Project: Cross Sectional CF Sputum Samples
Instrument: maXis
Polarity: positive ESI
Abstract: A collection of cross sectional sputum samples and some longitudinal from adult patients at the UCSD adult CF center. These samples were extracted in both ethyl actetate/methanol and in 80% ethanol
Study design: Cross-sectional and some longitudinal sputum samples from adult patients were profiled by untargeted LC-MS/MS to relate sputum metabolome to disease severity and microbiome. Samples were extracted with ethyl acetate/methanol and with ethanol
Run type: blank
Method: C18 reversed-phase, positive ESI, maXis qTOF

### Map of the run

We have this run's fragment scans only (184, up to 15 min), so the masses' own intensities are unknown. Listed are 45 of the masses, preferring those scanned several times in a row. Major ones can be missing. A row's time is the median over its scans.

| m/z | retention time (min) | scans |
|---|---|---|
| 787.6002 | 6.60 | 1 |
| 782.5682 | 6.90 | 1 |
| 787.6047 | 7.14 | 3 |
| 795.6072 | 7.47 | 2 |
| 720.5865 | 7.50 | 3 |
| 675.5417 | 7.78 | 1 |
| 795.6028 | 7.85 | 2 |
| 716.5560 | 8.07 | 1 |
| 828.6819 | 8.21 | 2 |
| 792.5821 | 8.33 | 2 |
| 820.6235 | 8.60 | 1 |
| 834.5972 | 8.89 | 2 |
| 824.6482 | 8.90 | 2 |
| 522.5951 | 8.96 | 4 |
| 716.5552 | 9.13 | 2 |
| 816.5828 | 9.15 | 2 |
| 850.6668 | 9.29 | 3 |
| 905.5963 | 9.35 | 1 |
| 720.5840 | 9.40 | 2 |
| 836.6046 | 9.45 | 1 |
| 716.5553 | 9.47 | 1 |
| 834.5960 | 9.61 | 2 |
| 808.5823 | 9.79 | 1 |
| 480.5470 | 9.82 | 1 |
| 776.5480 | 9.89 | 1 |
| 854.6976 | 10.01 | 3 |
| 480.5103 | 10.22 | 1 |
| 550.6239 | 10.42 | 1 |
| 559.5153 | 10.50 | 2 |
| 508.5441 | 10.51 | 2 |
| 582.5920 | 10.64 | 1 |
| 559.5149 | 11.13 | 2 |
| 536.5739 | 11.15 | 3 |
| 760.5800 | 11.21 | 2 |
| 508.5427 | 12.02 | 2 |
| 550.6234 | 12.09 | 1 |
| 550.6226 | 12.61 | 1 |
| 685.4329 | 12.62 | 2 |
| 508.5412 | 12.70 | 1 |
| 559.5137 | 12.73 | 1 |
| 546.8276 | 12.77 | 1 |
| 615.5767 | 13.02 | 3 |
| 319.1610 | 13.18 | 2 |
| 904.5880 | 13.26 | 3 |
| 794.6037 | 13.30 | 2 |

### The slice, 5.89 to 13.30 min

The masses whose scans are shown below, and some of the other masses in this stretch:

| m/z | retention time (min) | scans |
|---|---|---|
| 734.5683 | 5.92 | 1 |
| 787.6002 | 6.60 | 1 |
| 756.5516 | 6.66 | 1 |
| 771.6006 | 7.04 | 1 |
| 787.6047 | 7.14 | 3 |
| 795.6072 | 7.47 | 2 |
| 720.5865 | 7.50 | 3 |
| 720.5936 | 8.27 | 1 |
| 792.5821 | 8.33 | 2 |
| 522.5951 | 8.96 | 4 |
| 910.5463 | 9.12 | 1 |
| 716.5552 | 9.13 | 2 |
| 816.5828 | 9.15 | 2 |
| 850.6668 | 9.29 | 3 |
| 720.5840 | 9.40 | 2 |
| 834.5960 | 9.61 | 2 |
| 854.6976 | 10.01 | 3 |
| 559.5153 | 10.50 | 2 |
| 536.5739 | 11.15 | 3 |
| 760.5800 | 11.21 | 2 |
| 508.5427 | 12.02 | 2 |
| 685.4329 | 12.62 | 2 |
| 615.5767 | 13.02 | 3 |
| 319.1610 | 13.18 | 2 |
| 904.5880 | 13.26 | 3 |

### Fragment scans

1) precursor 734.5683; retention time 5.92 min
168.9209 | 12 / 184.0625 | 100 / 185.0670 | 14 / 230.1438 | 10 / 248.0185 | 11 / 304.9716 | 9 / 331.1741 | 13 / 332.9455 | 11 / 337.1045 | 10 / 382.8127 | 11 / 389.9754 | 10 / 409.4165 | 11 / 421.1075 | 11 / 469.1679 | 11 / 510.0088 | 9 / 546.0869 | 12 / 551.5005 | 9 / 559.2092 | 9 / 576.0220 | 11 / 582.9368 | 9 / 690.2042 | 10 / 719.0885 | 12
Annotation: Ion formula probably C40H81NO8P+. Much of the strong signal is not assigned to this ion.

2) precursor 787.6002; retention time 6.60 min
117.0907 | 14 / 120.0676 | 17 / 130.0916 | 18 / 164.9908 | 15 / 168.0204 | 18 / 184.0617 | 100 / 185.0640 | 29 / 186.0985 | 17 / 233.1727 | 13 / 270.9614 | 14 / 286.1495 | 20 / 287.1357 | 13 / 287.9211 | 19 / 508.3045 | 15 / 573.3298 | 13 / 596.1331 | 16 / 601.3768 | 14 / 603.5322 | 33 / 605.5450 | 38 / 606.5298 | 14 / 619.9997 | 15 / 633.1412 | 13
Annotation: Ion formula probably C44H85NO8P+. The selected precursor is its M+1 isotope peak.

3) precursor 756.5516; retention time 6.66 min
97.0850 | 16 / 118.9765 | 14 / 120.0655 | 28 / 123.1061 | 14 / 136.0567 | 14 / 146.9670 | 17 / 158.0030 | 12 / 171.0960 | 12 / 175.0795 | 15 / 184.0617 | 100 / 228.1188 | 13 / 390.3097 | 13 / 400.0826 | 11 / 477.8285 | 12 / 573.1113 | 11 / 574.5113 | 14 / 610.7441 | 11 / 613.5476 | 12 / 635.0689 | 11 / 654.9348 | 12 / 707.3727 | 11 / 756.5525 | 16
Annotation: Ion formula probably C42H79NO8P+. This scan alone may not settle the call.

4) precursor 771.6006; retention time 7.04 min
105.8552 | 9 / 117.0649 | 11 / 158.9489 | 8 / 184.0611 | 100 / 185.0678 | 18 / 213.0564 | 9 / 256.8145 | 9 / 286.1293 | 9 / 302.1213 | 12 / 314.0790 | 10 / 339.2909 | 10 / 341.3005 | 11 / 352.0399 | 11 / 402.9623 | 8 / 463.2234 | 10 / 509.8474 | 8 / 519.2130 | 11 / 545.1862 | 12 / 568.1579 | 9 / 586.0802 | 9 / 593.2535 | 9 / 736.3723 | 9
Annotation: No confident match or formula.

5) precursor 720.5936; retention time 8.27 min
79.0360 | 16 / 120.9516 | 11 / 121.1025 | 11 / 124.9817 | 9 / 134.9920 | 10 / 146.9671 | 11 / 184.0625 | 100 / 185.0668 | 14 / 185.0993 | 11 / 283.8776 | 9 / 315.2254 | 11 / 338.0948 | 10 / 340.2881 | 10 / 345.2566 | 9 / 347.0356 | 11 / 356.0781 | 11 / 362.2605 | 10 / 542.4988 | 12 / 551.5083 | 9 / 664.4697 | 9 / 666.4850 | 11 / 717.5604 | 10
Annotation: Ion formula probably C40H83NO7P+. This scan alone may not settle the call. Much of the strong signal is not assigned to this ion.

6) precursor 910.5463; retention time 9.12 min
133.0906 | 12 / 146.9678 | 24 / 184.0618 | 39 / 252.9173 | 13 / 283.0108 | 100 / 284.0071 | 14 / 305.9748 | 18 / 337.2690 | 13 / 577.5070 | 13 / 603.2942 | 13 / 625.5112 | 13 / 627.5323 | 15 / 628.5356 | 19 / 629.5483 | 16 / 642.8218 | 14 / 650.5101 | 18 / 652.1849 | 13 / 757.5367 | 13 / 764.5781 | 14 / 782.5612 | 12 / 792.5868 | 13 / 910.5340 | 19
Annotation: Ion formula probably C47H83NaO13P+. The selected precursor is its M+1 isotope peak. Estimated probability 0.68.

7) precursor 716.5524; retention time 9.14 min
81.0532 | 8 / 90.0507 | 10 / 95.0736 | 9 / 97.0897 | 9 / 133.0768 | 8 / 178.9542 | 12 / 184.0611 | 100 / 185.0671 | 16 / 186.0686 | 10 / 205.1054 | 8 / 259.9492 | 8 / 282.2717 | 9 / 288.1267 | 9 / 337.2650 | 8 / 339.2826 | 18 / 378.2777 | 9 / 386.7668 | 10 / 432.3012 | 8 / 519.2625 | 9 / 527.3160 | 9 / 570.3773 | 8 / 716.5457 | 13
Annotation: Ion formula probably C40H79NO7P+. This scan alone may not settle the call. Estimated probability 0.74.

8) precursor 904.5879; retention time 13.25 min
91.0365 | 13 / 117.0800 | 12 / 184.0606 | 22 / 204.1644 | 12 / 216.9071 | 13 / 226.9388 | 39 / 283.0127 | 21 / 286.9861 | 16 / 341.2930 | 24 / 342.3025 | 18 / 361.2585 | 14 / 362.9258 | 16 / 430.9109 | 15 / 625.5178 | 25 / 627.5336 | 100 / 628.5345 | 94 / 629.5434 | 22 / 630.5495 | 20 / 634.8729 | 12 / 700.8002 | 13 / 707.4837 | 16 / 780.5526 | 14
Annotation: Ion formula probably C47H87NO13P+. Estimated probability 0.58.

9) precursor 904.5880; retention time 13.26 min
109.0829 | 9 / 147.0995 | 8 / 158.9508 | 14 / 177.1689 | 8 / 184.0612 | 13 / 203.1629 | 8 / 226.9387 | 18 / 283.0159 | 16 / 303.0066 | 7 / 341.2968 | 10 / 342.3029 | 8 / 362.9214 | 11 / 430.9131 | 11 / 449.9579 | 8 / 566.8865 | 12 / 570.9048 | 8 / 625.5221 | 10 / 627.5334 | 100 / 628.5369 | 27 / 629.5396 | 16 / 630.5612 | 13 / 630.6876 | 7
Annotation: PI 38:4, C47H83O13P, [M+NH4]+; phosphatidylinositol by its class-specific fragments.

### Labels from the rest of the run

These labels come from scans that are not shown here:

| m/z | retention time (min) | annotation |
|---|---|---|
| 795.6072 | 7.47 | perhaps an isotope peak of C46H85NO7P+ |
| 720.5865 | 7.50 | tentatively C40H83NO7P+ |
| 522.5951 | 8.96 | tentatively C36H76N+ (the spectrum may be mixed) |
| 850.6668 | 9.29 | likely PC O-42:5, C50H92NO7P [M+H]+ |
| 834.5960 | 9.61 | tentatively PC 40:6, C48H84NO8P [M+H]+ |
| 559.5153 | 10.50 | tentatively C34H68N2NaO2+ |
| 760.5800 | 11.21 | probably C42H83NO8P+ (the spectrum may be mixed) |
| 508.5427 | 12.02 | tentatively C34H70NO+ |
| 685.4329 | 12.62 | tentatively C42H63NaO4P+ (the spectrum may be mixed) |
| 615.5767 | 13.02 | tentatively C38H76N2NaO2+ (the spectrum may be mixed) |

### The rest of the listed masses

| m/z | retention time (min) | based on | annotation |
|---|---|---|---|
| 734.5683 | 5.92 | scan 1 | tentatively C40H81NO8P+ (the spectrum may be mixed) |
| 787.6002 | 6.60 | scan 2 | perhaps an isotope peak of C44H85NO8P+ |
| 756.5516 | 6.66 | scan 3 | tentatively C42H79NO8P+ |
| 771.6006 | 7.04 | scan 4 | unassigned |
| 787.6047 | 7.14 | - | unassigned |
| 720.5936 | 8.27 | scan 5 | tentatively C40H83NO7P+ (the spectrum may be mixed) |
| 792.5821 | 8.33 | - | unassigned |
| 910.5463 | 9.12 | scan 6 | perhaps an isotope peak of C47H83NaO13P+ |
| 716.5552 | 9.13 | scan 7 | tentatively C40H79NO7P+ |
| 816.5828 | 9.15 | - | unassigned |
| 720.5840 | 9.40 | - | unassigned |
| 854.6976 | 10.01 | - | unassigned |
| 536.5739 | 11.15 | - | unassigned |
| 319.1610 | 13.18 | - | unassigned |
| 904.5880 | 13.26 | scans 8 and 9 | PI 38:4, C47H83O13P [M+NH4]+ |